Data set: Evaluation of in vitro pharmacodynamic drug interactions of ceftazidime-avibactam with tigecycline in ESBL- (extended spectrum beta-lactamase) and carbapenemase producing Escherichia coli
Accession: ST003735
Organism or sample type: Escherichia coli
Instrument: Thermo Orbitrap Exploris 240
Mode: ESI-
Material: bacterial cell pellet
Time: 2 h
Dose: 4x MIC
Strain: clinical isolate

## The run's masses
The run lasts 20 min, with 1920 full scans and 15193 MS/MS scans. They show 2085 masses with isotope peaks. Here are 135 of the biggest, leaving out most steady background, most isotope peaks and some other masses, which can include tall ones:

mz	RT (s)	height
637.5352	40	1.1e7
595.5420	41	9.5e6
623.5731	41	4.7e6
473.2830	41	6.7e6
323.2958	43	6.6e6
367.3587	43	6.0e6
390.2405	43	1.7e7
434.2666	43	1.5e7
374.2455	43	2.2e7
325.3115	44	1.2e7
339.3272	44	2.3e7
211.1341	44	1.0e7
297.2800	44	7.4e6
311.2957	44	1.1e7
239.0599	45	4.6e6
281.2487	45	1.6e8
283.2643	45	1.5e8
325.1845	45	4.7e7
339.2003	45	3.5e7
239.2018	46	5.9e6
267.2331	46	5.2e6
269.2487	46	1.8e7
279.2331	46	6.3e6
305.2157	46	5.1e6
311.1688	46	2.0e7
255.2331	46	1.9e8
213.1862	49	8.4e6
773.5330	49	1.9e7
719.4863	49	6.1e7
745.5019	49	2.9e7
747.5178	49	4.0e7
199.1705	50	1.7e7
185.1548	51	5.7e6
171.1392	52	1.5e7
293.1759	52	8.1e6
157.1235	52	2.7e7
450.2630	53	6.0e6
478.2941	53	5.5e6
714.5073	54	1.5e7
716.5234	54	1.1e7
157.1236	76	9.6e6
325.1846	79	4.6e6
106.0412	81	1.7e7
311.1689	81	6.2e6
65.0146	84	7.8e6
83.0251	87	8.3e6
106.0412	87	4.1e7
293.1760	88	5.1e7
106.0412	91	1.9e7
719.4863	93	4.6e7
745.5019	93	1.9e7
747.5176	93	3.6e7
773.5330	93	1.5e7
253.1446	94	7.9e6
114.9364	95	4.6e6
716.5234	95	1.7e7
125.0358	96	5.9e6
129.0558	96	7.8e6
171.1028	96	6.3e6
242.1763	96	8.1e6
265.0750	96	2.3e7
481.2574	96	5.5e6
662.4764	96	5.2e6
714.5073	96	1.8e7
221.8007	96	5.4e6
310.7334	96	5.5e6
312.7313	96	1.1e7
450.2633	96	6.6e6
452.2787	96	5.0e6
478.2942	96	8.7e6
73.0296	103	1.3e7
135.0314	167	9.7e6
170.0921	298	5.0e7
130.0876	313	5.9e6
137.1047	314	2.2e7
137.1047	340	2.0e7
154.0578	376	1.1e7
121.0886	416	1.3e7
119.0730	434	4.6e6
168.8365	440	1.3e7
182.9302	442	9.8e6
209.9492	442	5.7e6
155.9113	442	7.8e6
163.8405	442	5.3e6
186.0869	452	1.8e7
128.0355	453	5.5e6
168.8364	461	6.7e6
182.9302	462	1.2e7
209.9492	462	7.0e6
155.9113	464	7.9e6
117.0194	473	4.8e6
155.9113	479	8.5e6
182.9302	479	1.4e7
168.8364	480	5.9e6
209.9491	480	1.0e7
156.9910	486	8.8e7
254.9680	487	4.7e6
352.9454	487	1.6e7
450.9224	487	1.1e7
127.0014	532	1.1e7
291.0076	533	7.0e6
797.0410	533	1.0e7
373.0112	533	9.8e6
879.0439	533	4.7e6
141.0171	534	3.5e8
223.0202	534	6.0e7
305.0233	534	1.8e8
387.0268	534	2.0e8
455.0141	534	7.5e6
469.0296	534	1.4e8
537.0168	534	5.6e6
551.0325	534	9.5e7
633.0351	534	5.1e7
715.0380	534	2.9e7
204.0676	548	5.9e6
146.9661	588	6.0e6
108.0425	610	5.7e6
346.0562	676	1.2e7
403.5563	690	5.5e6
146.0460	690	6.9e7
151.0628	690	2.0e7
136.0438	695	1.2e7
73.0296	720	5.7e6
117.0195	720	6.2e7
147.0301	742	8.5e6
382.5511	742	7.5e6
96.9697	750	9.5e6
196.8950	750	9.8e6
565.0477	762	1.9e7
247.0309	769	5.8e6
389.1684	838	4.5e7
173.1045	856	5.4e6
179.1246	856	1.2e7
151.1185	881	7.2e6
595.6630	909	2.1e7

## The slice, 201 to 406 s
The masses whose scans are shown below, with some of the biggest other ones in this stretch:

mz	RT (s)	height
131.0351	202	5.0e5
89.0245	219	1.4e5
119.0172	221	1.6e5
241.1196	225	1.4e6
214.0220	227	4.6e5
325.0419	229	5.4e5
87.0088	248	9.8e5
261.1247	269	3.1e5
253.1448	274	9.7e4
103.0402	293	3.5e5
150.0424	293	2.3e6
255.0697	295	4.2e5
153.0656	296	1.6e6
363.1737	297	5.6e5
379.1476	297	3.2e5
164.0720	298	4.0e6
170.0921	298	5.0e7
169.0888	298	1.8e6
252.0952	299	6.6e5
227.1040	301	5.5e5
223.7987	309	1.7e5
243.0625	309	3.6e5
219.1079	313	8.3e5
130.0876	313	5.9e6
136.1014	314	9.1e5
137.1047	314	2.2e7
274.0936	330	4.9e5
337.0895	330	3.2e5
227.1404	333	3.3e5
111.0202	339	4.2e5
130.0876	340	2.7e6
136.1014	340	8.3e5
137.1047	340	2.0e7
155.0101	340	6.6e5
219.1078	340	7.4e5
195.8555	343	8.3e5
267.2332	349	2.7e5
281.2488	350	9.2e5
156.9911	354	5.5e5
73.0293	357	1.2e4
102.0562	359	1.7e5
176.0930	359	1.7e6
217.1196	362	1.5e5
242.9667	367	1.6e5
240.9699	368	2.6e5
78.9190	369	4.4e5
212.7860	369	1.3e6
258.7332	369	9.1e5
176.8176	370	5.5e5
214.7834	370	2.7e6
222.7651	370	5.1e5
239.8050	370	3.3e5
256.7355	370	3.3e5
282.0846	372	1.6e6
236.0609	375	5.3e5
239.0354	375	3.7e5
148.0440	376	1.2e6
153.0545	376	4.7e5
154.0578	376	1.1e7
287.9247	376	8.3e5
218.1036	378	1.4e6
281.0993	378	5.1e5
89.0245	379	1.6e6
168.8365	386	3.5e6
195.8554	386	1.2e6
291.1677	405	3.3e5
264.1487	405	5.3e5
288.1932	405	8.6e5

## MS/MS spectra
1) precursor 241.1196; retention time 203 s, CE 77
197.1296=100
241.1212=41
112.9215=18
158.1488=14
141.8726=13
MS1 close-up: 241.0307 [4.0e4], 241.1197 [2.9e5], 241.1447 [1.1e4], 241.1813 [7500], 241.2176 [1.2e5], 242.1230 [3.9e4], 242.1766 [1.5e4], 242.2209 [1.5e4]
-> Ion C11H17N2O4-, likely [M-H]- of C11H18N2O4; structure open. Confidence 0.81. Class: Carboxylic acids and derivatives.
Candidates for C11H18N2O4 [M-H]-, with the chance of each: Pyroglutamylleucine, CC(C)CC(NC(=O)C1CCC(=O)N1)C(=O)O, p=15%; PyroglutamylIsoleucine, CCC(C)C(NC(=O)C1CCC(=O)N1)C(=O)O, p=4%; CC(C)CC1NC(=O)C(CCC(=O)O)NC1=O, p=4%; none of these, p=77%
Fragment ions: 197.1296 C10H17N2O2- (loss of CO2); 241.1212 precursor

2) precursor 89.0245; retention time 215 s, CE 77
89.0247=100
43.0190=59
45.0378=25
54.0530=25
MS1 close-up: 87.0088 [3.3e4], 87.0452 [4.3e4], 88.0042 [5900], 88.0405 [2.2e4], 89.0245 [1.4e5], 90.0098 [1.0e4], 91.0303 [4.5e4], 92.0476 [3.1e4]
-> Ion formula C3H5O3-; adduct and structure open. Confidence 1.00.
Fragment ions: 43.0190 C2H3O- (loss of CH2O2); 89.0247 precursor

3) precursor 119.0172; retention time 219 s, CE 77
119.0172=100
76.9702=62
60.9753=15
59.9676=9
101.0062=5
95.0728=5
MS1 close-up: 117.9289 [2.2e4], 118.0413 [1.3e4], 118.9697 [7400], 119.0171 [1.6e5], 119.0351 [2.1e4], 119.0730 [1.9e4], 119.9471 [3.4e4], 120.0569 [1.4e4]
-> Best ion formula, uncertain: C4H7O2S-. Confidence 0.51. Class: Sulfonyls.
Fragment ions: 60.9753 CHOS- (loss of C3H6O); 76.9702 CHO2S- (loss of C3H6); 101.0062 C4H5OS- (loss of H2O); 119.0172 precursor

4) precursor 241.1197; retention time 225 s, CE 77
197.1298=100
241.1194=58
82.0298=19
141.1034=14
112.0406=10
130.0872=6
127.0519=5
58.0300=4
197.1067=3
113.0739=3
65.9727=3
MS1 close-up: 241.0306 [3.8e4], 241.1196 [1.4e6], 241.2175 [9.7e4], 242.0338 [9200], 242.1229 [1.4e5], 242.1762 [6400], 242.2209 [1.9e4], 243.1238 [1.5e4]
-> Ion C11H17N2O4-, likely [M-H]- of C11H18N2O4; structure open. Confidence 0.99. Class: Carboxylic acids and derivatives.
Candidates for C11H18N2O4 [M-H]-, with the chance of each: Pyroglutamylleucine, CC(C)CC(NC(=O)C1CCC(=O)N1)C(=O)O, p=41%; PyroglutamylIsoleucine, CCC(C)C(NC(=O)C1CCC(=O)N1)C(=O)O, p=28%; 2-[(5-oxopyrrolidine-2-carbonyl)amino]hexanoic acid, CCCCC(NC(=O)C1CCC(=O)N1)C(=O)O, p=5%; none of these, p=26%
Fragment ions: 58.0300 C2H4NO-; 82.0298 C4H4NO-; 112.0406 C5H6NO2-; 127.0519 C5H7N2O2-; 130.0872 C6H12NO2-; 141.1034 C7H13N2O-; 197.1298 C10H17N2O2- (loss of CO2); 241.1194 precursor

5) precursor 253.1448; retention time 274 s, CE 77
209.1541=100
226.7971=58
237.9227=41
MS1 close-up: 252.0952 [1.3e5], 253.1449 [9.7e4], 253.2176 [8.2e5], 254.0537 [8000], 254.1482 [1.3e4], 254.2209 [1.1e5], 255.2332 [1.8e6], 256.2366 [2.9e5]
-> Ion C14H21O4-, likely [M-H]- of C14H22O4; structure open. Confidence 0.78. The spectrum may be mixed.
Candidates for C14H22O4 [M-H]-, with the chance of each: C=C1C(=O)OC(CCCCCCCC)C1C(=O)O, p=36%; 4-methyl-2-octyl-5-oxo-2H-furan-3-carboxylic acid, CCCCCCCCC1OC(=O)C(C)=C1C(=O)O, p=4%; none of these, p=60%
Fragment ions: 209.1541 C13H21O2- (loss of CO2)

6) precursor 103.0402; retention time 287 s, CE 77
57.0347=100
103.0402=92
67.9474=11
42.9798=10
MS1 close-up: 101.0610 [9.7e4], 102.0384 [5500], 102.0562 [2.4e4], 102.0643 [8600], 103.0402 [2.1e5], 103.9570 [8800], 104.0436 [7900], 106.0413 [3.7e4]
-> Ion formula C4H7O3-; adduct and structure open. Confidence 1.00.
Fragment ions: 57.0347 C3H5O- (loss of CH2O2); 103.0402 precursor

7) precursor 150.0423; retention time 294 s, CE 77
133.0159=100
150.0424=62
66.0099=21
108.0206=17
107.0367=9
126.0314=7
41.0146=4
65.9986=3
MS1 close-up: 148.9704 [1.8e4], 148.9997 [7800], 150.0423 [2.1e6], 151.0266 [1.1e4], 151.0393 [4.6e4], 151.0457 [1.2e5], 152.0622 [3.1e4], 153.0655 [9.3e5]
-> Putatively guanine (C5H5N5O, [M-H]-): Nc1nc(=O)c2[nH]cnc2[nH]1. Class: Organoheterocyclic compounds > Imidazopyrimidines.
Fragment ions: 107.0367 C4H3N4- (loss of HNCO); 108.0206 C4H2N3O- (loss of CH2N2); 150.0424 precursor

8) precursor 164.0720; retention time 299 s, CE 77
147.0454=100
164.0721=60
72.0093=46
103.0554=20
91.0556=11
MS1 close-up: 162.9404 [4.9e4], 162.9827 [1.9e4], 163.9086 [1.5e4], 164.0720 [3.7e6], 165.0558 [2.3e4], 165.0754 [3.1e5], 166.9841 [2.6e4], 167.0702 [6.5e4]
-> C9H11NO2, seen as [M-H]-; assigned to Phenylalanine, NC(Cc1ccccc1)C(=O)O. Confidence 0.97. Class: Carboxylic acids and derivatives.
Candidates for C9H11NO2 [M-H]-, with the chance of each: Phenylalanine, NC(Cc1ccccc1)C(=O)O, p=97%; none of these, p=3%
Fragment ions: 72.0093 C2H2NO2- (loss of C7H8); 91.0556 C7H7- from *Cc1ccccc1; 103.0554 C8H7- (loss of CH3NO2); 147.0454 C9H7O2- (loss of NH3); 164.0721 precursor

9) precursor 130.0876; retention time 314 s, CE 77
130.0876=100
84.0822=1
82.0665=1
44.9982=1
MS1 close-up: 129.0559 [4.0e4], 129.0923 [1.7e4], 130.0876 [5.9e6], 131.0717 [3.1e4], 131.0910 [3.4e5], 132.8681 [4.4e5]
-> Ion formula C6H12NO2-; adduct and structure open. Confidence 1.00.
Fragment ions: 44.9982 CHO2- (loss of C5H11N); 82.0665 C5H8N- (loss of CH4O2); 84.0822 C5H10N- (loss of CH2O2); 130.0876 precursor

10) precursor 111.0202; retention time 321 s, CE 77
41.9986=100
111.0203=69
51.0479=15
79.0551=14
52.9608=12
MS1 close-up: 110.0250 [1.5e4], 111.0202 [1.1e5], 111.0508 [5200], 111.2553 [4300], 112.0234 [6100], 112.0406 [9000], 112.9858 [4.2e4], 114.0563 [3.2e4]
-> Ion formula C4H3N2O2-; adduct and structure open. Confidence 1.00.
Fragment ions: 41.9986 CNO- (loss of C3H3NO); 111.0203 precursor

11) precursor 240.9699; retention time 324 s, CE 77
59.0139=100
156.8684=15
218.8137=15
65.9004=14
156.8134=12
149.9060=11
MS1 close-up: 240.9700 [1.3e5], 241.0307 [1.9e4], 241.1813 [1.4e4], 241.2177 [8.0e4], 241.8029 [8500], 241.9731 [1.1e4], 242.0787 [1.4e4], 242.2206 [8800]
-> Reads as inorganic or metal-containing ion. Confidence 0.65.

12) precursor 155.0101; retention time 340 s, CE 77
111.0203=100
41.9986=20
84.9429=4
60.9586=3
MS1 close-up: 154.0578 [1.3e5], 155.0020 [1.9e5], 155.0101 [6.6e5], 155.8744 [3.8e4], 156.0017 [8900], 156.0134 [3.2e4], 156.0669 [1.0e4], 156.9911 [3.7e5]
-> Ion C5H3N2O4-, likely [M-H]- of C5H4N2O4; structure open. Confidence 0.99.
Candidates for C5H4N2O4 [M-H]-, with the chance of each: Orotic acid, O=C(O)c1cc(O)nc(O)n1, p=36%; none of these, p=64%
Fragment ions: 41.9986 CNO-; 111.0203 C4H3N2O2- (loss of CO2)

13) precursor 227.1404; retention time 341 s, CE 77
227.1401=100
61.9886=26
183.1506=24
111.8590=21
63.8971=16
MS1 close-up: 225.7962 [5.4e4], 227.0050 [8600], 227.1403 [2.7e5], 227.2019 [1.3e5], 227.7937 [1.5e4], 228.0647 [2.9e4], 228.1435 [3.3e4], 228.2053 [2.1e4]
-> Ion formula C11H19N2O3-; adduct and structure open. Confidence 0.96.
Fragment ions: 183.1506 C10H19N2O- (loss of CO2); 227.1401 precursor

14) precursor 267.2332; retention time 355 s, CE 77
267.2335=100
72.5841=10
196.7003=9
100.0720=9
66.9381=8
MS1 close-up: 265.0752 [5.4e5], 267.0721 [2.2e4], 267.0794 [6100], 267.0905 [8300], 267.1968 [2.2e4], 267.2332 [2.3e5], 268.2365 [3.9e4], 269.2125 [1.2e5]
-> Best ion formula, uncertain: C17H31O2-. A better scan would help confirm this.

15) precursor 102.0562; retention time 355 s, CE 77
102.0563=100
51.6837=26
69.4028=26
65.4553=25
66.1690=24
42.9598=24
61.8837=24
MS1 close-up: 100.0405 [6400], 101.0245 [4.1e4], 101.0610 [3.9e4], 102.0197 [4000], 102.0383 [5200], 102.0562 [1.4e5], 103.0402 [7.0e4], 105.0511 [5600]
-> Ion formula C4H8NO2-; adduct and structure open. A better scan would help confirm this. Some main peaks are unassigned, so the spectrum may be mixed.

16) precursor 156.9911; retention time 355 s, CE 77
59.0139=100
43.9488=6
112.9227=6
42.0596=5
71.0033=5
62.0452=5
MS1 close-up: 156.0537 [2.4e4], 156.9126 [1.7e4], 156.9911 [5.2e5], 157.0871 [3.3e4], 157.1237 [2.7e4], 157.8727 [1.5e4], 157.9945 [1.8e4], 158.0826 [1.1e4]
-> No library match. Formula: undetermined. Neutral losses: H3PO4 to 59.0139.

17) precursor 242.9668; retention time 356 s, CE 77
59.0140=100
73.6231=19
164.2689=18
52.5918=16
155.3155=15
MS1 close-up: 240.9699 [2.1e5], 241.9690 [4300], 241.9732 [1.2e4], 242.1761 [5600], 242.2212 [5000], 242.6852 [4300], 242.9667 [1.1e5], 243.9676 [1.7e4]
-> Best ion formula, uncertain: C9H8BrO3-. A better scan would help confirm this. Confidence 0.70.
Fragment ions: 59.0140 C2H3O2-

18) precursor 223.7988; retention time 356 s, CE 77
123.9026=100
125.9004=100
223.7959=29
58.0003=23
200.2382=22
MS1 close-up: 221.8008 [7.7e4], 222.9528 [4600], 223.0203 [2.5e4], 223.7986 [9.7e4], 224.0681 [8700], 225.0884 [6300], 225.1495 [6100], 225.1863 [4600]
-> Reads as inorganic or metal-containing ion. Confidence 0.65.

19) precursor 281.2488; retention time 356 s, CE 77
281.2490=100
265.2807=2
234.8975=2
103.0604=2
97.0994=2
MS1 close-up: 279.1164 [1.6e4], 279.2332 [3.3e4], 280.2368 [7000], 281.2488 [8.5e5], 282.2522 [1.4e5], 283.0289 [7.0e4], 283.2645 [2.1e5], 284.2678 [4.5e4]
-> Ion formula C18H33O2-; adduct and structure open.

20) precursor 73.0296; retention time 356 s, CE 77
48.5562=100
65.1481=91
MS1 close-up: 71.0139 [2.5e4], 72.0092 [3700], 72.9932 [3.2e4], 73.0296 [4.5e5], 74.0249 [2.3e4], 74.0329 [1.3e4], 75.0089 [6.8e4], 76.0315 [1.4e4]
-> Ion formula C3H5O2-; adduct and structure open. A better scan would help confirm this. Some main peaks are unassigned, so the spectrum may be mixed.

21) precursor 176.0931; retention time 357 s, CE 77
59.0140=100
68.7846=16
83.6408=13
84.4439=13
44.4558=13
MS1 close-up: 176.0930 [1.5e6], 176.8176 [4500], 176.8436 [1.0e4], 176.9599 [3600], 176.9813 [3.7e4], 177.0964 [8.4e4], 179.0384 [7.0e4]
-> Ion formula C7H14NO4-; adduct and structure open. A better scan would help confirm this. Confidence 0.97.
Fragment ions: 59.0140 C2H3O2-

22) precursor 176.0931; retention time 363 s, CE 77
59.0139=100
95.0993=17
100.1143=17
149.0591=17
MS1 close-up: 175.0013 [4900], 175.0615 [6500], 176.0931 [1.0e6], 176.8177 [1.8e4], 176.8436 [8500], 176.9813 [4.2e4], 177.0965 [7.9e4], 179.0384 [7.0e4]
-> Ion formula C7H14NO4-; adduct and structure open. Confidence 0.98.
Fragment ions: 59.0139 C2H3O2-

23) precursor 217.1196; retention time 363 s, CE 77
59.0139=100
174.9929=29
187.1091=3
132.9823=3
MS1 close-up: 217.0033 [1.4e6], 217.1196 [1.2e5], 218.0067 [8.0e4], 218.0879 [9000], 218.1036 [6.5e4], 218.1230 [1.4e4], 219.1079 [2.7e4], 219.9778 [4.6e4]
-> Ion formula C9H17N2O4-; adduct and structure open. Confidence 0.99.
Fragment ions: 59.0139 C2H3O2-

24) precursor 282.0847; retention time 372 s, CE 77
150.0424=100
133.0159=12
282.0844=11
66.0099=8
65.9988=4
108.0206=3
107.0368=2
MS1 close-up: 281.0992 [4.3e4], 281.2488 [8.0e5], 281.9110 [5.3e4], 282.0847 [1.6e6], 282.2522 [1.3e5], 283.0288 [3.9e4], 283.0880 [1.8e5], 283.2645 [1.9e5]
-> Guanosine, C10H13N5O5, [M-H]-, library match (level 2). SMILES Nc1nc(=O)c2ncn(C3OC(CO)C(O)C3O)c2[nH]1. (Purine nucleosides).
Fragment ions: 107.0368 C4H3N4-; 108.0206 C4H2N3O-; 150.0424 C5H4N5O- from *n1cnc2c(=O)nc(N)[nH]c21; 282.0844 precursor

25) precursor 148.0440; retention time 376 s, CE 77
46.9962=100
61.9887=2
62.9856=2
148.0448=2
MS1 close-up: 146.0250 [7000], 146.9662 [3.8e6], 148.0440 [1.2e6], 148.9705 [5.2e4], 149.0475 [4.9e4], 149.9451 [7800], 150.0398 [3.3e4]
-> C5H11NO2S, seen as [M-H]-; assigned to Methionine, CSCCC(N)C(=O)O. Confidence 0.90. Class: Carboxylic acids and derivatives.
Candidates for C5H11NO2S [M-H]-, with the chance of each: Methionine, CSCCC(N)C(=O)O, p=90%; none of these, p=10%
Fragment ions: 46.9962 CH3S-; 148.0448 precursor

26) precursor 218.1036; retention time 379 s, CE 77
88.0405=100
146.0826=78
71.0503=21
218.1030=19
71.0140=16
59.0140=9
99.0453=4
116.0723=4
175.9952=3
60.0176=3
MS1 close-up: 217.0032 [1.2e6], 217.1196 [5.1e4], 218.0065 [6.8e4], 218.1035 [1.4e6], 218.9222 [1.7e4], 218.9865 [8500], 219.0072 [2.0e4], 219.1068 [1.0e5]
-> Putatively pantothenic acid (C9H17NO5, [M-H]-): CC(C)(CO)C(O)C(=O)NCCC(=O)O. Belongs to Organic oxygen compounds > Organooxygen compounds.
Fragment ions: 59.0140 C2H3O2- acetate or sugar cross-ring ion; 71.0140 C3H3O2-; 71.0503 C4H7O- from *C(C)(C)CO; 88.0405 C3H6NO2-; 99.0453 C5H7O2-; 116.0723 C5H10NO2-; 146.0826 C6H12NO3- from *NC(=O)C(O)C(C)(C)CO; 218.1030 precursor

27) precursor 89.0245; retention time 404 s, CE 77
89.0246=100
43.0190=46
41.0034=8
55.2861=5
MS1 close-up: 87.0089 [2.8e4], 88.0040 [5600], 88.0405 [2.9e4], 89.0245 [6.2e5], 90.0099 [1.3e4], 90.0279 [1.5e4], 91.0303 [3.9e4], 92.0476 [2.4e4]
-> Ion formula C3H5O3-; adduct and structure open. Confidence 1.00.
Fragment ions: 41.0034 C2HO- (loss of CH4O2); 43.0190 C2H3O- (loss of CH2O2); 89.0246 precursor

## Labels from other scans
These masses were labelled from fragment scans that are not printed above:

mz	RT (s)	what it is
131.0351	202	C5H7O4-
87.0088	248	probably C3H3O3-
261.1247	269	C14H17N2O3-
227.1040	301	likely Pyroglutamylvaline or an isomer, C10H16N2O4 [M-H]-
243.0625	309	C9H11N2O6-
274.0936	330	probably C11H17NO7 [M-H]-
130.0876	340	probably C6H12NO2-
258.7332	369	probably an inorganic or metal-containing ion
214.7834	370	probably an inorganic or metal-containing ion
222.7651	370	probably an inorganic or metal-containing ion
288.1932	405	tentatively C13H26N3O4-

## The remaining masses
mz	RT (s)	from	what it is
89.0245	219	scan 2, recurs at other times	C3H5O3- (perhaps background, or a peak's tail)
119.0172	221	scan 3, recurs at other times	tentatively C4H7O2S- (perhaps background, or a peak's tail)
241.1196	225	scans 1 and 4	probably C11H18N2O4 [M-H]-
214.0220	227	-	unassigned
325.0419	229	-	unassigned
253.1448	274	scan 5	probably C14H22O4 [M-H]- (the spectrum may be mixed)
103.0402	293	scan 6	C4H7O3-
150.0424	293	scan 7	putatively guanine, C5H5N5O [M-H]-
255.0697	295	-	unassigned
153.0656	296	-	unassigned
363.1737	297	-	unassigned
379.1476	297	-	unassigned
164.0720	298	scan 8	Phenylalanine, C9H11NO2 [M-H]-
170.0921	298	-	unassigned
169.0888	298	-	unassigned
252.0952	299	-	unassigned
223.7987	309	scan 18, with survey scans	probably an isotope peak of 221.8008
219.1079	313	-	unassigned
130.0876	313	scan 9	C6H12NO2-
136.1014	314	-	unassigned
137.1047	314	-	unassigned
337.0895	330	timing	probably [M+NO3]- of the molecule that gives 274.0936 (C11H17NO7)
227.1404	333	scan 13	C11H19N2O3-
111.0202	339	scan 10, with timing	C4H3N2O2-, probably an in-source fragment of the molecule that gives 155.0101 (C5H4N2O4)
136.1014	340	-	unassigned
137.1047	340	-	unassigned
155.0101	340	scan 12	probably C5H4N2O4 [M-H]-
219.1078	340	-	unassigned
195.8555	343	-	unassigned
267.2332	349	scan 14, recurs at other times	tentatively C17H31O2- (perhaps background, or a peak's tail)
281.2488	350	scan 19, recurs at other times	probably C18H33O2- (perhaps background, or a peak's tail)
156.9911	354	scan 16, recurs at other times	unassigned (perhaps background, or a peak's tail)
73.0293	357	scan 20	probably C3H5O2- (the spectrum may be mixed)
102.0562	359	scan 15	probably C4H8NO2- (the spectrum may be mixed)
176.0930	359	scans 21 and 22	probably C7H14NO4-
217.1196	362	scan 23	C9H17N2O4-
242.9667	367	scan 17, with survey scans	probably an isotope peak of 240.9699, and not the ion that its scan alone suggests
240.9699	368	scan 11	probably an inorganic or metal-containing ion
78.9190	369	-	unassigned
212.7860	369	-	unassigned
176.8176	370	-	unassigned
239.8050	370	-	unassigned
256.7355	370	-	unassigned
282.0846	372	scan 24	putatively Guanosine, C10H13N5O5 [M-H]-
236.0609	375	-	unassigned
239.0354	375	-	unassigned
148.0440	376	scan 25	Methionine, C5H11NO2S [M-H]-
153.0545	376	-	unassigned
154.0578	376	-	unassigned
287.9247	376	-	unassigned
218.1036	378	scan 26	putatively pantothenic acid, C9H17NO5 [M-H]-
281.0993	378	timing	probably [M+NO3]- of the molecule that gives 218.1036 (putatively pantothenic acid)
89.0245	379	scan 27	C3H5O3-
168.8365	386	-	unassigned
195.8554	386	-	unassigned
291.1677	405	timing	probably [M+NO3]- of the molecule that gives 288.1932 (tentatively C11H23N3O2)
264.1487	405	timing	probably [M+Cl]- of the molecule that gives 288.1932 (tentatively C11H23N3O2)

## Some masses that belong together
- At 330 s, 2 masses probably come from one molecule, C11H17NO7: 274.0936 [M-H]- and 337.0895 [M+NO3]-.
- At 340 s, 2 masses probably come from one molecule, C5H4N2O4: 155.0101 [M-H]- and 111.0202 fragment.
- At 378 s, 2 masses probably come from one molecule, putatively pantothenic acid (C9H17NO5): 218.1036 [M-H]- and 281.0993 [M+NO3]-.
- At 405 s, 3 masses probably come from one molecule, C11H23N3O2: 288.1932 [M+CH3COO]-, 264.1487 [M+Cl]- and 291.1677 [M+NO3]-.